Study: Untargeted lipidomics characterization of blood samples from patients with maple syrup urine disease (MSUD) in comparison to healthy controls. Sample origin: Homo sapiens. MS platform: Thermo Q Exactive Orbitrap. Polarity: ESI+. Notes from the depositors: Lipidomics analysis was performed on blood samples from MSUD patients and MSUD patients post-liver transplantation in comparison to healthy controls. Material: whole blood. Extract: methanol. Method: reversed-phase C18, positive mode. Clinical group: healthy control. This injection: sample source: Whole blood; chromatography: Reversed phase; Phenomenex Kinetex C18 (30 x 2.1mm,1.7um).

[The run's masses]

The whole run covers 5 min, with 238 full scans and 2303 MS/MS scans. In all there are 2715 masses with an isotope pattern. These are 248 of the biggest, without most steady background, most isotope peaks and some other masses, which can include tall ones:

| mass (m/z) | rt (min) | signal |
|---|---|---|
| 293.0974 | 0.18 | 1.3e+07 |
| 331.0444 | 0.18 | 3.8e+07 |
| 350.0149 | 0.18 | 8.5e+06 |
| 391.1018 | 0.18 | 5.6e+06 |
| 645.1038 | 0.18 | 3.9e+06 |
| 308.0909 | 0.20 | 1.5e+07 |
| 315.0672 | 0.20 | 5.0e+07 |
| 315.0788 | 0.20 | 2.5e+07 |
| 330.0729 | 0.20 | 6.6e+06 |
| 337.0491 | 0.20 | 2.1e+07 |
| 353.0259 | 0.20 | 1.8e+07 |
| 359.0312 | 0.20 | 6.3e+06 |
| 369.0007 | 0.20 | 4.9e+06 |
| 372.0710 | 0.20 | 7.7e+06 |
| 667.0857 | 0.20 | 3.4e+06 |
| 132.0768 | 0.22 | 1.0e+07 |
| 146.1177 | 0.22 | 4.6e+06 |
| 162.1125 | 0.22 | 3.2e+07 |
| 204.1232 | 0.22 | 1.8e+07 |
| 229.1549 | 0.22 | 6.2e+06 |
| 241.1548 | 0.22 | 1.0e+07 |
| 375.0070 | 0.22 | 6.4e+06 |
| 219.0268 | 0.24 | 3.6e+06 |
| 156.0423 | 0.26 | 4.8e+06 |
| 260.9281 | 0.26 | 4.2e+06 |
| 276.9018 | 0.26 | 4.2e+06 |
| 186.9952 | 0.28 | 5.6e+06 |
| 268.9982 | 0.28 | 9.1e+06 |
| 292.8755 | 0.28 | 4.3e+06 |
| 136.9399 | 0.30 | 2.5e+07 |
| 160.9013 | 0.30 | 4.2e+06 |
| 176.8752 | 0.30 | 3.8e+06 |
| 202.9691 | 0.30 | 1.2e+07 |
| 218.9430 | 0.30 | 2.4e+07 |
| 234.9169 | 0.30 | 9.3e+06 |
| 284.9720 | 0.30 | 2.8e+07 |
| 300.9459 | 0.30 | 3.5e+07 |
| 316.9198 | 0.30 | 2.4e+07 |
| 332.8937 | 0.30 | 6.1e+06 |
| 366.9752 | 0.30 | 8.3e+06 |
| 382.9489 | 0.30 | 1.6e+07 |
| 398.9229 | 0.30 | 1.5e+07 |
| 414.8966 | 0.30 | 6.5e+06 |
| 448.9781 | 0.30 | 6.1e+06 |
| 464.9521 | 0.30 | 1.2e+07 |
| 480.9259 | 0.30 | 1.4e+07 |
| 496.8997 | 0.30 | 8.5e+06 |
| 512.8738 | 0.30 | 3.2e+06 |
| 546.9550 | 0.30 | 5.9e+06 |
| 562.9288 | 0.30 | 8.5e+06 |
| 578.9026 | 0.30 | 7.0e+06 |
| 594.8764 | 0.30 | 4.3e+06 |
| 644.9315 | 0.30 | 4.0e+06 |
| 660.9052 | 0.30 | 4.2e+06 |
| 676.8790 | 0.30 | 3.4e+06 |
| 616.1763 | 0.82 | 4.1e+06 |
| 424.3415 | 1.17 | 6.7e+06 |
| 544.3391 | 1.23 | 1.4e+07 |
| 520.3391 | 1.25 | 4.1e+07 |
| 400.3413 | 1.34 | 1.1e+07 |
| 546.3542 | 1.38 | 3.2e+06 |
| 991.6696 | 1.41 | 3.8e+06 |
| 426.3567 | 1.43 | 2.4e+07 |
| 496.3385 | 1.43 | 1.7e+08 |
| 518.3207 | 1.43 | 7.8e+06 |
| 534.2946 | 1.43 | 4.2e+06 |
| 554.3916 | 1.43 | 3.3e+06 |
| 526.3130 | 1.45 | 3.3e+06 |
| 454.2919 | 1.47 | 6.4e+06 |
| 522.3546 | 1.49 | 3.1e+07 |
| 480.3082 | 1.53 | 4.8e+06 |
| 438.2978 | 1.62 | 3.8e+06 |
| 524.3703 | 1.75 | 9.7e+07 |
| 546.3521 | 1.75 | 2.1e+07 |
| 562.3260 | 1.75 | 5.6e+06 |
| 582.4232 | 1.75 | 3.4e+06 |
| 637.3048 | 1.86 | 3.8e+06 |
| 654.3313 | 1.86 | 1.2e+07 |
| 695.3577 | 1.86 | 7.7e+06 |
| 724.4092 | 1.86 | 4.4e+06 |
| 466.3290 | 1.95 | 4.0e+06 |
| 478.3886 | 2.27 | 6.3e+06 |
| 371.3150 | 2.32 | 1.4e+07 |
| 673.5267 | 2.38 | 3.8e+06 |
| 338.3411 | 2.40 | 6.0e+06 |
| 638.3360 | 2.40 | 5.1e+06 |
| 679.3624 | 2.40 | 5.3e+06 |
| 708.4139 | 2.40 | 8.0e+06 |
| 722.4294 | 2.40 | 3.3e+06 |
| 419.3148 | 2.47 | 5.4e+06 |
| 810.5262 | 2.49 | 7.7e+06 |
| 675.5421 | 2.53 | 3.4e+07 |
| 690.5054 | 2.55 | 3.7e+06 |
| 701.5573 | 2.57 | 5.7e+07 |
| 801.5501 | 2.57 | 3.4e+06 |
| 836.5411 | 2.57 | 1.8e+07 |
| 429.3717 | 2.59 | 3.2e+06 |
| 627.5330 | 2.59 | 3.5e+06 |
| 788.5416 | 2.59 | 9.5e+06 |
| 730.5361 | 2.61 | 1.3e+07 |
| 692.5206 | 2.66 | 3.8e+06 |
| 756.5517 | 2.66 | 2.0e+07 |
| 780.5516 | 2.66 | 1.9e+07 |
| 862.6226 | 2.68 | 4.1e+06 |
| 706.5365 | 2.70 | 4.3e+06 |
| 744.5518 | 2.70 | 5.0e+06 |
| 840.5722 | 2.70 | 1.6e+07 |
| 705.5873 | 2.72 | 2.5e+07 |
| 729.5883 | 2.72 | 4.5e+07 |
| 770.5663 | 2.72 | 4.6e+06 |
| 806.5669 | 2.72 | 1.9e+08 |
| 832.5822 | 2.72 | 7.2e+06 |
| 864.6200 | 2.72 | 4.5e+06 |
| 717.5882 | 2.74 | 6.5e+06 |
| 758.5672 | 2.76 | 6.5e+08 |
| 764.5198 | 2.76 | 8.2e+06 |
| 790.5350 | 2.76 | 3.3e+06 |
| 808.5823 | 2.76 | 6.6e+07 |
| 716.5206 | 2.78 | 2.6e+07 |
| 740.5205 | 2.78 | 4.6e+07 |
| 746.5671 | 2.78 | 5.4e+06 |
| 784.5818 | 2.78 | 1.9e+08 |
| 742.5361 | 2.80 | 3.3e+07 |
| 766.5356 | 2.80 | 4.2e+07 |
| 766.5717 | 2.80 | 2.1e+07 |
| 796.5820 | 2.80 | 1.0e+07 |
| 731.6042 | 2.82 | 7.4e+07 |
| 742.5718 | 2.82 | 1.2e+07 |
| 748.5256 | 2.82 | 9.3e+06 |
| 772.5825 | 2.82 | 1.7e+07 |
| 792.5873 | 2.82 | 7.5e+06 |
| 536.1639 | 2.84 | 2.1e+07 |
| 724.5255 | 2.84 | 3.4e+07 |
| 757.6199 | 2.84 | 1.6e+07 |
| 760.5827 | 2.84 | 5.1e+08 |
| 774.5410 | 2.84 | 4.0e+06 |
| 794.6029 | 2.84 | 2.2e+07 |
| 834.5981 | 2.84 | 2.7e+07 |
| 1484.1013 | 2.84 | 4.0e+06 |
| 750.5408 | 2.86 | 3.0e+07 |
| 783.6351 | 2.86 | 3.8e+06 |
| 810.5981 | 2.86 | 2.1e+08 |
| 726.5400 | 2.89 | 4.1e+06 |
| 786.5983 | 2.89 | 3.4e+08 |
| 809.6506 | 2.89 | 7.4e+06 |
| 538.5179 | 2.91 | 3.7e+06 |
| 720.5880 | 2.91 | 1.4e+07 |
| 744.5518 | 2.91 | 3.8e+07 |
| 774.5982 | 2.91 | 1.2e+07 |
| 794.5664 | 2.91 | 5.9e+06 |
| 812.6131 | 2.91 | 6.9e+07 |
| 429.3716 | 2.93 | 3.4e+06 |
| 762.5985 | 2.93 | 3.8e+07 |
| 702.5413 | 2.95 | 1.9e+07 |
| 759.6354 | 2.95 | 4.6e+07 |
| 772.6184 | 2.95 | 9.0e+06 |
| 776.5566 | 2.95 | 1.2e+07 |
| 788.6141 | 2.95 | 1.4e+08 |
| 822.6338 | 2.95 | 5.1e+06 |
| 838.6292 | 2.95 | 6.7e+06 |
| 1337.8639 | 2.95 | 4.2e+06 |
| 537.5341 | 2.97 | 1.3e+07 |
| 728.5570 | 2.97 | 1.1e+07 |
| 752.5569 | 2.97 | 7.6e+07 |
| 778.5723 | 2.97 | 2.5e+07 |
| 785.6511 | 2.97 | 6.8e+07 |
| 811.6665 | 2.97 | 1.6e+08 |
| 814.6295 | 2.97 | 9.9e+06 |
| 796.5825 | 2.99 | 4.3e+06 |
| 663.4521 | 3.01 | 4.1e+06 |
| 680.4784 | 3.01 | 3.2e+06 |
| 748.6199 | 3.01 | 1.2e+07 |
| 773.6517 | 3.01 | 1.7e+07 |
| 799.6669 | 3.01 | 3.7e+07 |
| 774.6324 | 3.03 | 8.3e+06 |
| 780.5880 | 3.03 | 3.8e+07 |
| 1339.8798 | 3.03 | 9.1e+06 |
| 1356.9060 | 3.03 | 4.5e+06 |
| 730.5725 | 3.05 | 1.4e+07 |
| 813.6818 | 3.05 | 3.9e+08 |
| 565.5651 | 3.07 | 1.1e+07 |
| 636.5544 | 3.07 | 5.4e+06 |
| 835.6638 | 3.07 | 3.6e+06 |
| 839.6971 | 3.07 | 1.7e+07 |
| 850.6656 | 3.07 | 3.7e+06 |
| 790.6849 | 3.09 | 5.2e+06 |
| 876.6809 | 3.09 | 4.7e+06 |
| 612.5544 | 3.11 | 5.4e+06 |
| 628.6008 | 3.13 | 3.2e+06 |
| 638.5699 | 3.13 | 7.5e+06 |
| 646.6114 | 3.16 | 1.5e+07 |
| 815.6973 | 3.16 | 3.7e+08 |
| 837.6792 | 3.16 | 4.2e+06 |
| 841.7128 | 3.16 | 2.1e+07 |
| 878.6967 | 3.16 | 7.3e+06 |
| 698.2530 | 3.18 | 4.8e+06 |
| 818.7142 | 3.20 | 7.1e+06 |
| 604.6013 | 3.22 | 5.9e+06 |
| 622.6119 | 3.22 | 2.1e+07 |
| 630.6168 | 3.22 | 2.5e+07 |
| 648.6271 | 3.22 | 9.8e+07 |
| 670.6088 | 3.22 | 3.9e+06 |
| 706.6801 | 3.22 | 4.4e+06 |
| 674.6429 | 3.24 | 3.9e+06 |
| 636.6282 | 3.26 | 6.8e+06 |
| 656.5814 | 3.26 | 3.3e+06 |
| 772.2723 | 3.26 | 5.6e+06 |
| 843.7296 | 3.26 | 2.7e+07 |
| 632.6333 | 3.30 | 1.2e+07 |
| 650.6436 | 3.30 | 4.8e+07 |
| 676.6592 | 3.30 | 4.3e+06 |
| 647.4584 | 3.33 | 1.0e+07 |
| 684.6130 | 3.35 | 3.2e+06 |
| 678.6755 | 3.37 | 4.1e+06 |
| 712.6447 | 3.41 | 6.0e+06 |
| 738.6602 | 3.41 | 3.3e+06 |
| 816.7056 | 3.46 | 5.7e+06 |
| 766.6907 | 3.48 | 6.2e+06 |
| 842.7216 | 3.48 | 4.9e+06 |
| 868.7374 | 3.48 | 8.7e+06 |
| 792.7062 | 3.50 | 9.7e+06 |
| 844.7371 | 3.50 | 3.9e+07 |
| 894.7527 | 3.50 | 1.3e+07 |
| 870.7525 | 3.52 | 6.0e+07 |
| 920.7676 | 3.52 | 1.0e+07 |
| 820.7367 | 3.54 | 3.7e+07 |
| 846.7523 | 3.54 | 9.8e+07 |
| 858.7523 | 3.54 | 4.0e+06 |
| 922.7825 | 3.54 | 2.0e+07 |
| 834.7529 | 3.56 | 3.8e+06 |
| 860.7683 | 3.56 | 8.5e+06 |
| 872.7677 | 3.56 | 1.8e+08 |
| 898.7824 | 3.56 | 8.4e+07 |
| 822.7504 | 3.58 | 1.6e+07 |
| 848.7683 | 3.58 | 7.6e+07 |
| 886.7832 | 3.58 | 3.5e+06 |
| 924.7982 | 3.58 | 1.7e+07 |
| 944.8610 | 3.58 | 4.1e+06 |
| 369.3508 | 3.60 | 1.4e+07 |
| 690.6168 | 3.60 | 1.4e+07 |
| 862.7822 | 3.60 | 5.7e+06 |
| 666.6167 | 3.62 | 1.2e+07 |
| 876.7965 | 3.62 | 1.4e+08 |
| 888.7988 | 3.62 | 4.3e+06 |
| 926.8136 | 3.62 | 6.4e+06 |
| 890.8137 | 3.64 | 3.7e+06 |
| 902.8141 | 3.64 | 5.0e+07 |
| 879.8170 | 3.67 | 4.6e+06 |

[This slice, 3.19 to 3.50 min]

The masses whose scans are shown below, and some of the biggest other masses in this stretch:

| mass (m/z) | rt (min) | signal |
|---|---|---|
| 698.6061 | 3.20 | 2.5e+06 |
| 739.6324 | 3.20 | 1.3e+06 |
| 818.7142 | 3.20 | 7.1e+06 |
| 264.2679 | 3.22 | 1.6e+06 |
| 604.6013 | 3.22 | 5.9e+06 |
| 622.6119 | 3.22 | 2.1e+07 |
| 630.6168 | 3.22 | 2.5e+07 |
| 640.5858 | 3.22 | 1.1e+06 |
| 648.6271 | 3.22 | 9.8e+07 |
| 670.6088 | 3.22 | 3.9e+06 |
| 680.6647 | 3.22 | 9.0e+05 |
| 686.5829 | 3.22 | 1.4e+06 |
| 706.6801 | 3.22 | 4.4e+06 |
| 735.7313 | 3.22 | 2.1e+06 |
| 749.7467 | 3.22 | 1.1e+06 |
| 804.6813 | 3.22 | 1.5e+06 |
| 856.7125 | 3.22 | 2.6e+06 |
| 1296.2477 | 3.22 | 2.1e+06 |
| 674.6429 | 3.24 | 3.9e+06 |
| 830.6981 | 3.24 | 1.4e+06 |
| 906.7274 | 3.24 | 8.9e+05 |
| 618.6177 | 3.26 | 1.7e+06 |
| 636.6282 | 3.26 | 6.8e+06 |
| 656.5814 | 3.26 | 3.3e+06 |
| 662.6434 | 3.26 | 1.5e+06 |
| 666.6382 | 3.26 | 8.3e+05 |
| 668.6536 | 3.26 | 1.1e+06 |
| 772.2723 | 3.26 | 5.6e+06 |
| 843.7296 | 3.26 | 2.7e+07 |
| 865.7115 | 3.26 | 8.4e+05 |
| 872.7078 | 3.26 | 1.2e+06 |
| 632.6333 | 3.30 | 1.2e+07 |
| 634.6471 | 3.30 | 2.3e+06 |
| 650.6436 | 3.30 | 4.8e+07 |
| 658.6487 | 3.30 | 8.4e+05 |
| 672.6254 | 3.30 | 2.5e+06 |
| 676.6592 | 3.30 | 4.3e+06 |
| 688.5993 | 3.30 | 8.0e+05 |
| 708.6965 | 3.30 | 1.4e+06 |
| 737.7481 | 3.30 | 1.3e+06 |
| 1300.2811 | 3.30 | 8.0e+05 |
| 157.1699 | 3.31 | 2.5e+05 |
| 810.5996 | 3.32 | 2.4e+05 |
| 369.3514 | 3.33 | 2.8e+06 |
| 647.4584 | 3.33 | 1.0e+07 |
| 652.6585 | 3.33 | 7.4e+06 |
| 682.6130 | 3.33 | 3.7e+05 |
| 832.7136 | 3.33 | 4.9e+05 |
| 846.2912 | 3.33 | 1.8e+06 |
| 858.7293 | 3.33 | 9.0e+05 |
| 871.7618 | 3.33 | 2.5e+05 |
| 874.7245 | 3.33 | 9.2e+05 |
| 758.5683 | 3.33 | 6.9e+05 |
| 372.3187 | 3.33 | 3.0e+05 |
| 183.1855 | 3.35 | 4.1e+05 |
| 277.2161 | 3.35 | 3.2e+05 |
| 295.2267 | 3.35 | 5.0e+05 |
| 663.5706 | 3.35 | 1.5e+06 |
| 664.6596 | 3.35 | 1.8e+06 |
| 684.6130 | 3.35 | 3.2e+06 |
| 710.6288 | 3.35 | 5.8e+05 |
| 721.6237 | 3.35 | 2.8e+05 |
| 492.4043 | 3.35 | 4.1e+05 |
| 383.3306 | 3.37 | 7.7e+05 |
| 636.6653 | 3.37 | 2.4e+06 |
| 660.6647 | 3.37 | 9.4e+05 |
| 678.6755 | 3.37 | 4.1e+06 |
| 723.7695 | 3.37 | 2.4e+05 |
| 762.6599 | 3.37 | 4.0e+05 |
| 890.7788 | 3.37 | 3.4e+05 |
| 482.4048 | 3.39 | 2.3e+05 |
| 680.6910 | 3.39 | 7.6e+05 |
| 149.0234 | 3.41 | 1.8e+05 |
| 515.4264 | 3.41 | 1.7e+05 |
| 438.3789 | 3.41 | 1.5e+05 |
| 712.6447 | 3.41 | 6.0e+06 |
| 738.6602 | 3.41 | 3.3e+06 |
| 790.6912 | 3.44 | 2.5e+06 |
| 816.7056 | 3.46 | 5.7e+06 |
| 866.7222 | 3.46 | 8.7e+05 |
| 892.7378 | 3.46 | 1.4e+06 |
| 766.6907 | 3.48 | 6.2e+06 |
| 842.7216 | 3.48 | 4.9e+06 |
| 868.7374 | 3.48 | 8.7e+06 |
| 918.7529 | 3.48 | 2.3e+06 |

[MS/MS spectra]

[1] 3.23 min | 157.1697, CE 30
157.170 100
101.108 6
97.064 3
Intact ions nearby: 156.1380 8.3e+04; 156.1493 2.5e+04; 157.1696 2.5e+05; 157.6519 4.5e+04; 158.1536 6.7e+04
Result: Best ion formula, uncertain: C9H21N2+. A better scan would help confirm this. (p = 0.89).
Annotated peaks:
m/z 101.108 C5H13N2+ (C4H8 lost)
m/z 157.170 C9H21N2+ (precursor)

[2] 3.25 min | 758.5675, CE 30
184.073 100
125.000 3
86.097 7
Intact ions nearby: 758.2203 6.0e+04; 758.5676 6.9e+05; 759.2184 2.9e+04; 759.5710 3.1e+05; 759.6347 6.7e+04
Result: [M+H]+ of PC 34:2, C42H80NO8P (rule-based lipid annotation).
Annotated peaks:
m/z 86.097 C5H12N+
m/z 184.073 C5H15NO4P+

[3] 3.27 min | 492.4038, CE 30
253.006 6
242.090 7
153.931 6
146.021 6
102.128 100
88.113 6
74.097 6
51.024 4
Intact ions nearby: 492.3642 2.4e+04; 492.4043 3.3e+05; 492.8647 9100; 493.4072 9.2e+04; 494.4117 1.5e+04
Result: Best ion formula, uncertain: C30H54NO4+. A better scan would help confirm this. (p = 0.78)

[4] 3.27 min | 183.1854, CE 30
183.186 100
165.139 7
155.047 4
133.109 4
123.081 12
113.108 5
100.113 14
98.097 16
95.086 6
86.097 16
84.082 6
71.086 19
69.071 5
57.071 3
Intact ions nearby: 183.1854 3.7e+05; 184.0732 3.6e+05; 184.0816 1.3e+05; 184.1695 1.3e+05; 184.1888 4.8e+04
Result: The ion is C11H23N2+. (p = 0.95).
Annotated peaks:
m/z 57.071 C4H9+
m/z 69.071 C5H9+
m/z 71.086 C5H11+
m/z 84.082 C5H10N+ (C6H13N lost)
m/z 86.097 C5H12N+ (C6H11N lost)
m/z 95.086 C7H11+ (C4H12N2 lost)
m/z 98.097 C6H12N+ (C5H11N lost)
m/z 100.113 C6H14N+ (C5H9N lost)
m/z 113.108 C6H13N2+ (C5H10 lost)
m/z 183.186 C11H23N2+ (precursor)
Candidates for C11H22N2 [M+H]+, with the chance of each:
N,N'-dipentylmethanediimine, CCCCCN=C=NCCCCC (10%)
other (90%)

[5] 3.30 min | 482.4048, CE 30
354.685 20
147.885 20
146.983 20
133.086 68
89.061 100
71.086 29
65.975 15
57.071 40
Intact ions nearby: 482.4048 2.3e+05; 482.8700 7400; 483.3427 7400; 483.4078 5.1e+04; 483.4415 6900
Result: C25H56NO7+; most likely C25H52O7 as [M+NH4]+. No structure assigned. A better scan would help confirm this. (p = 0.92).
Annotated peaks:
m/z 57.071 C4H9+
m/z 71.086 C5H11+
Candidates for C25H52O7 [M+NH4]+, with the chance of each:
CCCCCCCCCCCCCOCCOCCOCCOCCOCCOCCO (43%)
other (57%)

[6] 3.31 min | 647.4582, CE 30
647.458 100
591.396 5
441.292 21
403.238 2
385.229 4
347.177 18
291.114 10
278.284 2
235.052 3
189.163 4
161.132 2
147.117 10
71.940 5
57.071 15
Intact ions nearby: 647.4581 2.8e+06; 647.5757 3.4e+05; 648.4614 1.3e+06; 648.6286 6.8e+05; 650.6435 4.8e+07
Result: C42H64O3P+; most likely C42H63O3P as [M+H]+. No structure assigned. (p = 0.90). Likely class: Benzene and substituted derivatives. A better scan would help confirm this.
Annotated peaks:
m/z 57.071 C4H9+
m/z 147.117 C11H15+
m/z 161.132 C12H17+
m/z 347.177 C20H28O3P+
m/z 647.458 C42H64O3P+ (precursor)

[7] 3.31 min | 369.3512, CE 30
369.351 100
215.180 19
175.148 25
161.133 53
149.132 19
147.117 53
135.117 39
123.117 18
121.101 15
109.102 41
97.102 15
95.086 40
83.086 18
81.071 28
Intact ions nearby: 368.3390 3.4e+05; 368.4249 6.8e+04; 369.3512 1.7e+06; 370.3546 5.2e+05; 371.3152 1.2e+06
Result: The ion is C27H45+. (p = 1.00).
Annotated peaks:
m/z 81.071 C6H9+
m/z 83.086 C6H11+
m/z 95.086 C7H11+
m/z 97.102 C7H13+
m/z 109.102 C8H13+
m/z 121.101 C9H13+
m/z 123.117 C9H15+
m/z 135.117 C10H15+
m/z 147.117 C11H15+
m/z 149.132 C11H17+
m/z 161.133 C12H17+
m/z 175.148 C13H19+
m/z 215.180 C16H23+
m/z 369.351 C27H45+ (precursor)

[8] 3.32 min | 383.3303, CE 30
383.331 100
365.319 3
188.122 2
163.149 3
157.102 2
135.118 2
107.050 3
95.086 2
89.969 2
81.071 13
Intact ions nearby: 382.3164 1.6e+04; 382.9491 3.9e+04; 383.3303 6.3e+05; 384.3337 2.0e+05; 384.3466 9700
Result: The ion is C27H43O+. (p = 1.00). Likely class: Steroids and steroid derivatives.
Annotated peaks:
m/z 81.071 C6H9+
m/z 95.086 C7H11+
m/z 107.050 C7H7O+
m/z 135.118 C10H15+
m/z 157.102 C12H13+
m/z 163.149 C12H19+
m/z 383.331 C27H43O+ (precursor)

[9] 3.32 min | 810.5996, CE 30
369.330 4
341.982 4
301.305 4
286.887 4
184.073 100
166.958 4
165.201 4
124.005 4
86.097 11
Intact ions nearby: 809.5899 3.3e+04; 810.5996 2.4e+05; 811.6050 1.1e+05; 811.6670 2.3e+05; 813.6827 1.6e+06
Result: C46H85NO8P+; most likely C46H84NO8P as [M+H]+. No structure assigned. (p = 0.94). Likely class: Glycerophospholipids.
Annotated peaks:
m/z 86.097 C5H12N+
m/z 184.073 C5H15NO4P+

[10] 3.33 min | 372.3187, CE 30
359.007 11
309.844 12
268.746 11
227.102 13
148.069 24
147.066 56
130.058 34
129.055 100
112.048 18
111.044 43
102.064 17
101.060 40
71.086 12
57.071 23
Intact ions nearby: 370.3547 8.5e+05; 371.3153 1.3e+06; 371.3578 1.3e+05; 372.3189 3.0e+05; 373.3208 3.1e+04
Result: Likely Di(2-ethylhexyl) adipate, CCCCC(CC)COC(=O)CCCCC(=O)OCC(CC)CCCC (C22H42O4, [M+H]+). (p = 0.83) Likely class: Fatty Acyls. What was isolated is the M+1 isotope of that ion.

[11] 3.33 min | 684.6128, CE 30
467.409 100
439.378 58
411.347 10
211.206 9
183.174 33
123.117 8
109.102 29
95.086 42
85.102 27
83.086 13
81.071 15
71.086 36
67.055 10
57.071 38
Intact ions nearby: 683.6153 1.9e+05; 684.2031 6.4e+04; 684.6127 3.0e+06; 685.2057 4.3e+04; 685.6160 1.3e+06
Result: triacylglycerol; TG 38:0; C41H78O6; [M+NH4]+.
Annotated peaks:
m/z 57.071 C4H9+
m/z 67.055 C5H7+
m/z 71.086 C5H11+
m/z 81.071 C6H9+
m/z 83.086 C6H11+
m/z 85.102 C6H13+
m/z 95.086 C7H11+
m/z 109.102 C8H13+
m/z 123.117 C9H15+
m/z 183.174 C12H23O+
m/z 211.206 C14H27O+
m/z 411.347 C25H47O4+
m/z 467.409 C29H55O4+

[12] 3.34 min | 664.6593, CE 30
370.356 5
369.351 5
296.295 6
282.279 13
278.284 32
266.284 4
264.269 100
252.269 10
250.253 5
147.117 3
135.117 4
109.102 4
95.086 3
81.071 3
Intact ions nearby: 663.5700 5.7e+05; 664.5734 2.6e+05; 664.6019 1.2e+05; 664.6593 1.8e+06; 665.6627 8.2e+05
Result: ceramide; Cer 43:1;O2; C43H85NO3; [M+H]+. Sum composition; the individual chains are not resolved.
Annotated peaks:
m/z 250.253 C17H32N+
m/z 252.269 C17H34N+
m/z 264.269 C18H34N+
m/z 278.284 C19H36N+
m/z 296.295 C19H38NO+

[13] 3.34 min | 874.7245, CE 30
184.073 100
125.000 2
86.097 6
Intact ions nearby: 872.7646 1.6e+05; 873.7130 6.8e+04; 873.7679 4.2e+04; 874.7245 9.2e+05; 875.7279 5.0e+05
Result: C50H101NO8P+; most likely C50H100NO8P as [M+H]+. No structure assigned. (p = 1.00). Likely class: Glycerophospholipids.
Annotated peaks:
m/z 86.097 C5H12N+
m/z 184.073 C5H15NO4P+

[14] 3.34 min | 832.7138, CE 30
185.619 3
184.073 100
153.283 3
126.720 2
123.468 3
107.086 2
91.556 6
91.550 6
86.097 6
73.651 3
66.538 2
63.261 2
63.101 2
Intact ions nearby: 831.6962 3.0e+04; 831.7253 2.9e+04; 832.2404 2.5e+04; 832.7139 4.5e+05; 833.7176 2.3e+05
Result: Lipid PC O-40:0 (C48H98NO7P, [M+H]+); chains and positions are not fixed. (p = 0.99).
Annotated peaks:
m/z 86.097 C5H12N+
m/z 184.073 C5H15NO4P+

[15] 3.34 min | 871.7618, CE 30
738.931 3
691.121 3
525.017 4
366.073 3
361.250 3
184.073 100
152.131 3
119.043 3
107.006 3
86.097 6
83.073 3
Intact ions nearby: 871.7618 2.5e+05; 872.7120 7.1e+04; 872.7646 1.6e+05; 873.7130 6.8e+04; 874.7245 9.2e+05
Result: [M+H]+ of SM 46:1;O2, C51H103N2O6P (rule-based lipid annotation).
Annotated peaks:
m/z 86.097 C5H12N+
m/z 184.073 C5H15NO4P+

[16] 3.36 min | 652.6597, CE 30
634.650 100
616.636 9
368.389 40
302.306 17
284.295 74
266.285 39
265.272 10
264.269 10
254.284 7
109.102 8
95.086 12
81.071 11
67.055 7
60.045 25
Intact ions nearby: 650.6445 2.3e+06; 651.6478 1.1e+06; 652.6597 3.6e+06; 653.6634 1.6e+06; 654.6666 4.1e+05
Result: Likely the lipid Cer 42:0;O2 (C42H85NO3, [M+H]+). (p = 0.71).
Annotated peaks:
m/z 60.045 C2H6NO+
m/z 67.055 C5H7+
m/z 81.071 C6H9+
m/z 95.086 C7H11+
m/z 109.102 C8H13+
m/z 254.284 C17H36N+
m/z 264.269 C18H34N+
m/z 266.285 C18H36N+
m/z 302.306 C18H40NO2+
m/z 368.389 C24H50NO+
m/z 634.650 C42H84NO2+ (H2O lost)

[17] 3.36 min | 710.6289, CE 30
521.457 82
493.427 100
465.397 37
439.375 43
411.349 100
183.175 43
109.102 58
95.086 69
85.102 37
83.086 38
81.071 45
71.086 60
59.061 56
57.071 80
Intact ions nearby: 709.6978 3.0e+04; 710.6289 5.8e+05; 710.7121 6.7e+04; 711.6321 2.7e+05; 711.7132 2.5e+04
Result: The ion is C43H84NO6+. (p = 0.99).
Annotated peaks:
m/z 57.071 C4H9+
m/z 71.086 C5H11+
m/z 81.071 C6H9+
m/z 83.086 C6H11+
m/z 85.102 C6H13+
m/z 95.086 C7H11+
m/z 109.102 C8H13+
m/z 183.175 C12H23O+
m/z 411.349 C25H47O4+
m/z 465.397 C29H53O4+
m/z 493.427 C31H57O4+
m/z 521.457 C33H61O4+

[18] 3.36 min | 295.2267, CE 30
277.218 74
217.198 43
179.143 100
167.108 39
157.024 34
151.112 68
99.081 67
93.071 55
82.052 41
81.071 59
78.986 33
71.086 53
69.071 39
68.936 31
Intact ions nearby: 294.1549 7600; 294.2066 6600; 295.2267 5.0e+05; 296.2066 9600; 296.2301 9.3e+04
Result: The ion is C18H31O3+. (p = 0.96).
Annotated peaks:
m/z 69.071 C5H9+
m/z 71.086 C5H11+
m/z 81.071 C6H9+
m/z 93.071 C7H9+
m/z 99.081 C6H11O+
m/z 151.112 C10H15O+
m/z 167.108 C10H15O2+
m/z 179.143 C12H19O+
m/z 277.218 C18H29O2+ (H2O lost)

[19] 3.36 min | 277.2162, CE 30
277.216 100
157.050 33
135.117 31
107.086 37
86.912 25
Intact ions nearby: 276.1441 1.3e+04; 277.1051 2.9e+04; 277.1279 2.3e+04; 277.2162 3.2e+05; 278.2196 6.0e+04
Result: Best ion formula, uncertain: C18H29O2+. (p = 0.79).
Annotated peaks:
m/z 107.086 C8H11+
m/z 135.117 C10H15+
m/z 277.216 C18H29O2+ (precursor)

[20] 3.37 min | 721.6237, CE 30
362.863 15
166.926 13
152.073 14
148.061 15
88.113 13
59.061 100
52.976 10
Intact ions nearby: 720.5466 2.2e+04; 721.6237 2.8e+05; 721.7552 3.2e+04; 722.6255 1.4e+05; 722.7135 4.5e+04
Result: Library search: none. No formula scored well.

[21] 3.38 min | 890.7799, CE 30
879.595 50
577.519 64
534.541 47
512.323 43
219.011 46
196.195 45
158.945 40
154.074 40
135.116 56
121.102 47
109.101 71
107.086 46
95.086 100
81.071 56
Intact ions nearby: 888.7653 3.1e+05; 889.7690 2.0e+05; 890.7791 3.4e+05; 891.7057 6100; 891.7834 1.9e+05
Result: Best ion formula, uncertain: C55H104NO7+. (p = 0.65).
Annotated peaks:
m/z 81.071 C6H9+
m/z 95.086 C7H11+
m/z 107.086 C8H11+
m/z 109.101 C8H13+
m/z 121.102 C9H13+
m/z 577.519 C37H69O4+

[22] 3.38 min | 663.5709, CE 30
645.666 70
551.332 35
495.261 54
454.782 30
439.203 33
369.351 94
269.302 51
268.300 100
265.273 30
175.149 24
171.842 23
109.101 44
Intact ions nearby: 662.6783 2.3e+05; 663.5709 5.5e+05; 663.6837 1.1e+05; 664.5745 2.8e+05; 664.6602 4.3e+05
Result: The ion is C45H75O3+. A better scan would help confirm this. Some main peaks are unassigned, so the spectrum may be mixed.

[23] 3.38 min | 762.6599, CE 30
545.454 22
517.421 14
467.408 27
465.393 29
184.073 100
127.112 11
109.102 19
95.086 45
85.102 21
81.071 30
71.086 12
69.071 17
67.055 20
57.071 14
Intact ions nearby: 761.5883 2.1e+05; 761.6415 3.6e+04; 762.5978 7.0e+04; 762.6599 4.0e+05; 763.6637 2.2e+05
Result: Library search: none. No formula scored well.

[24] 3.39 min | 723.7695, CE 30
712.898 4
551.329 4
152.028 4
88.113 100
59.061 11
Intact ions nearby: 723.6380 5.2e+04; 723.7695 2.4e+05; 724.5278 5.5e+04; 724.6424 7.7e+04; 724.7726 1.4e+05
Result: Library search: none. Ranked ion formulas (unconfirmed): C47H99N2O2+, score 0.27.

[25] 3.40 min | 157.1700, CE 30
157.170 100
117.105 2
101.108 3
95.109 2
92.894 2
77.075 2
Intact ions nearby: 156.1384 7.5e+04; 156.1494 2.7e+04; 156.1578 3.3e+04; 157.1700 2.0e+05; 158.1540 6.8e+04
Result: The ion is C9H21N2+. A better scan would help confirm this.

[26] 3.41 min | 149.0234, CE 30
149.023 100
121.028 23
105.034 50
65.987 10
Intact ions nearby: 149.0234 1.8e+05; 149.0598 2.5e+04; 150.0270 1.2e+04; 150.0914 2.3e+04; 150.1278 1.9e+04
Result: Best ion formula, uncertain: C8H5O3+. Possibly formed in the source. (p = 0.88).
Annotated peaks:
m/z 105.034 C7H5O+ (CO2 lost)
m/z 121.028 C7H5O2+ (CO lost)
m/z 149.023 C8H5O3+ (precursor)

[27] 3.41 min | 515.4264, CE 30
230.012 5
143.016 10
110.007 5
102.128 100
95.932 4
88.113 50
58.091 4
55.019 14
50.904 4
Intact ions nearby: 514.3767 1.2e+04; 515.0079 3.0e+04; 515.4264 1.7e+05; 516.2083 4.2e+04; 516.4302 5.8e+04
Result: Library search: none. No formula scored well.

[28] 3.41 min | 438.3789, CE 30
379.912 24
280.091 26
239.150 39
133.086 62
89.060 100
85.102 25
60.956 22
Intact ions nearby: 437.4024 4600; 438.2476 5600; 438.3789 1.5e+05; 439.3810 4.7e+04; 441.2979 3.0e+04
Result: [M+NH4]+ of C23H48O6; a weak lead is 2-[2-[2-[2-(2-tridecoxyethoxy)ethoxy]ethoxy]ethoxy]ethanol, CCCCCCCCCCCCCOCCOCCOCCOCCOCCO or something close to it. (p = 0.52). Likely class: Organooxygen compounds.
Annotated peaks:
m/z 85.102 C6H13+
m/z 239.150 C10H23O6+
Candidates for C23H48O6 [M+NH4]+, with the chance of each:
2-[2-[2-[2-(2-tridecoxyethoxy)ethoxy]ethoxy]ethoxy]ethanol, CCCCCCCCCCCCCOCCOCCOCCOCCOCCO (25%)
other (75%)

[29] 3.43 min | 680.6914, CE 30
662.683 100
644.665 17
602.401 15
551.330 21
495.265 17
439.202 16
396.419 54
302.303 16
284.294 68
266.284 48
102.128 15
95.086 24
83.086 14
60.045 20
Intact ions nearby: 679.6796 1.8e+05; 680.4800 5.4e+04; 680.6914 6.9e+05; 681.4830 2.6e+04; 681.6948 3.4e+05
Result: Best ion formula, uncertain: C44H90NO3+. A better scan would help confirm this.

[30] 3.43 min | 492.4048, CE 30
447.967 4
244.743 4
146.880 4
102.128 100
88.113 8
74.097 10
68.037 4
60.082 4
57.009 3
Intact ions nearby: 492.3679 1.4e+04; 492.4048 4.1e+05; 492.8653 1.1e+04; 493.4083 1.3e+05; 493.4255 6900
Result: Best ion formula, uncertain: C30H54NO4+. (p = 0.80)

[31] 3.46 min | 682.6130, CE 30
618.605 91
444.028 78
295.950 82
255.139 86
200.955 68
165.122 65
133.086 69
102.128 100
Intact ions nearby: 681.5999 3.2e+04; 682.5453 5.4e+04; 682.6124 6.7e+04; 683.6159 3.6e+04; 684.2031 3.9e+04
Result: Best ion formula, uncertain: C45H80NO3+. A better scan would help confirm this. The spectrum may be mixed.

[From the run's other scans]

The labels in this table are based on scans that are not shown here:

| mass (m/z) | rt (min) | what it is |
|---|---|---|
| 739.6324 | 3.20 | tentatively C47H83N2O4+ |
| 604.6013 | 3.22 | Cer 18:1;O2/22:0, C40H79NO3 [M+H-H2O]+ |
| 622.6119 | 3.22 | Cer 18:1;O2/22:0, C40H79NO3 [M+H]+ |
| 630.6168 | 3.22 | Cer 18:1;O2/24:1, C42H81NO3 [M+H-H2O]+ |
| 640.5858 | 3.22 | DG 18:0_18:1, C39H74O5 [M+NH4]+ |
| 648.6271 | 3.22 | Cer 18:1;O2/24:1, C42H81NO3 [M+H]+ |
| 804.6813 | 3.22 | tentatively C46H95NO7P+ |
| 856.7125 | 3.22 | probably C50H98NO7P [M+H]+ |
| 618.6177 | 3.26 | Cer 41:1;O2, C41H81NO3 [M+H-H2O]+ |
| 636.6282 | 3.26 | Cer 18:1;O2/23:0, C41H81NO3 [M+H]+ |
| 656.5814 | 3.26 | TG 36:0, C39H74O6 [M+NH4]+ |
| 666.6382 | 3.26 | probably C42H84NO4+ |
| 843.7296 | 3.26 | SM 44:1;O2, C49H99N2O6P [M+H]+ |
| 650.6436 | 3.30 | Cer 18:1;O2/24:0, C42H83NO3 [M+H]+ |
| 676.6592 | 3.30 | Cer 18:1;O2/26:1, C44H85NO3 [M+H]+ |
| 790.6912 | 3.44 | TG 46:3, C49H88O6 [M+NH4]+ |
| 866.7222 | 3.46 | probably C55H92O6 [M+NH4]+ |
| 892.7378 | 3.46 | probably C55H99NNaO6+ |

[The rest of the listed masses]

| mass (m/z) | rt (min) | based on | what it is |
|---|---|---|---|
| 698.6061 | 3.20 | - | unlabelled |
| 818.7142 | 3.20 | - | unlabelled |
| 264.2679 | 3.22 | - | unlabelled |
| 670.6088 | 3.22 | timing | probably [M+Na]+ of the molecule that gives 648.6271 (Cer 18:1;O2/24:1) |
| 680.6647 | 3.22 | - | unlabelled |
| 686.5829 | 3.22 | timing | probably [M+K]+ of the molecule that gives 648.6271 (Cer 18:1;O2/24:1) |
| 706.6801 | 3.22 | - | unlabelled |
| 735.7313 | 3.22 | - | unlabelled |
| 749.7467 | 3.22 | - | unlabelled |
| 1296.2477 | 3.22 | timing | probably [2M+H]+ of the molecule that gives 648.6271 (Cer 18:1;O2/24:1) |
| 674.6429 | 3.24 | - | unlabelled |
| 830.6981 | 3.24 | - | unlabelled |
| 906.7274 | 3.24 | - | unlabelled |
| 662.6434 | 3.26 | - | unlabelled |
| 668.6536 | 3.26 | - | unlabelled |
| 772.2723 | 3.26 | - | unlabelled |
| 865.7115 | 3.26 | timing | probably [M+Na]+ of the molecule that gives 843.7296 (SM 44:1;O2) |
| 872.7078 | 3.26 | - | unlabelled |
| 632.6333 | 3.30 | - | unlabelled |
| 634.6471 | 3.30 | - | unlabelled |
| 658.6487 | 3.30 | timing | probably [M+H-H2O]+ of the molecule that gives 676.6592 (Cer 18:1;O2/26:1) |
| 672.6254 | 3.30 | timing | probably [M+Na]+ of the molecule that gives 650.6436 (Cer 18:1;O2/24:0) |
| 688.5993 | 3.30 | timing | probably [M+K]+ of the molecule that gives 650.6436 (Cer 18:1;O2/24:0) |
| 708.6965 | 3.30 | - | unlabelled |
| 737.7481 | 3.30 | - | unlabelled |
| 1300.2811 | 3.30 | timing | probably [2M+H]+ of the molecule that gives 650.6436 (Cer 18:1;O2/24:0) |
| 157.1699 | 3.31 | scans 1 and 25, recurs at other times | tentatively C9H21N2+ (perhaps background, or a peak's tail) |
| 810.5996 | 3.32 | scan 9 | probably C46H84NO8P [M+H]+ |
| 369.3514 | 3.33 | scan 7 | C27H45+ |
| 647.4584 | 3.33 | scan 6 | probably C42H63O3P [M+H]+ |
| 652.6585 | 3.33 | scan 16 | likely Cer 42:0;O2, C42H85NO3 [M+H]+ |
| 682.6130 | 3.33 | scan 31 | tentatively C45H80NO3+ (the spectrum may be mixed) |
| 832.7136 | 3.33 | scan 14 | PC O-40:0, C48H98NO7P [M+H]+ |
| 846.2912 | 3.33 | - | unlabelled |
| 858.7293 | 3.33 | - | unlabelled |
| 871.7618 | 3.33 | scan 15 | SM 46:1;O2, C51H103N2O6P [M+H]+ |
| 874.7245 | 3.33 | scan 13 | probably C50H100NO8P [M+H]+ |
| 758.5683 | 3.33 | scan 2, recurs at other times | PC 34:2, C42H80NO8P [M+H]+ (perhaps background, or a peak's tail) |
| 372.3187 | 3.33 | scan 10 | perhaps an isotope peak of C22H43O4+ |
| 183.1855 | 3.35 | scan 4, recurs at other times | C11H23N2+ (perhaps background, or a peak's tail) |
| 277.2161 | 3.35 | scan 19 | tentatively C18H29O2+ |
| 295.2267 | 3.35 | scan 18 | C18H31O3+ |
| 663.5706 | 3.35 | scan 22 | probably C45H75O3+ (the spectrum may be mixed) |
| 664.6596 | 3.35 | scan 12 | Cer 43:1;O2, C43H85NO3 [M+H]+ |
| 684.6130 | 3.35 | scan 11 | TG 38:0, C41H78O6 [M+NH4]+ |
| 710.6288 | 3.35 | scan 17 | C43H84NO6+ |
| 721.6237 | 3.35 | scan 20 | unlabelled |
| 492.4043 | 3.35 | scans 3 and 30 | tentatively C30H54NO4+ |
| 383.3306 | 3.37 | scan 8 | C27H43O+ |
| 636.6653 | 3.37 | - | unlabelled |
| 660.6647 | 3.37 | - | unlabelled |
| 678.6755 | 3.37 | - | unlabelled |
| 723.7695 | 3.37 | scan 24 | unlabelled |
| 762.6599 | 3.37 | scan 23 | unlabelled |
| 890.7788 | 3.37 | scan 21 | tentatively C55H104NO7+ |
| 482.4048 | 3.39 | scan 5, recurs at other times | probably C25H52O7 [M+NH4]+ (perhaps background, or a peak's tail) |
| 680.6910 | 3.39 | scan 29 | tentatively C44H90NO3+ |
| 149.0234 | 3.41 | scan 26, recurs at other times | tentatively C8H5O3+ (perhaps background, or a peak's tail) |
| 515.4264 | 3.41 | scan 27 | unlabelled |
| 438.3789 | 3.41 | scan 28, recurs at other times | tentatively 2-[2-[2-[2-(2-tridecoxyethoxy)ethoxy]ethoxy]ethoxy]ethanol or an isomer, C23H48O6 [M+NH4]+, usually a lab contaminant (perhaps background, or a peak's tail) |
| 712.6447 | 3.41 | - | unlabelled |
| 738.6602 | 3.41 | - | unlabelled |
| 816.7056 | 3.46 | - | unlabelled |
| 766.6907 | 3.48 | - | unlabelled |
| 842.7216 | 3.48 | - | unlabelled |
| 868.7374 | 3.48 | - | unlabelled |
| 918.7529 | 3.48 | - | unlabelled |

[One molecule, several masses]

- At 3.22 min, 4 masses probably come from one molecule, Cer 18:1;O2/24:1 (C42H81NO3): 648.6271 [M+H]+, 670.6088 [M+Na]+, 686.5829 [M+K]+ and 1296.2477 [2M+H]+.
- At 3.26 min, 2 masses probably come from one molecule, SM 44:1;O2 (C49H99N2O6P): 843.7296 [M+H]+ and 865.7115 [M+Na]+.
- At 3.30 min, 4 masses probably come from one molecule, Cer 18:1;O2/24:0 (C42H83NO3): 650.6436 [M+H]+, 672.6254 [M+Na]+, 688.5993 [M+K]+ and 1300.2811 [2M+H]+.
- At 3.30 min, 2 masses probably come from one molecule, Cer 18:1;O2/26:1 (C44H85NO3): 676.6592 [M+H]+ and 658.6487 [M+H-H2O]+.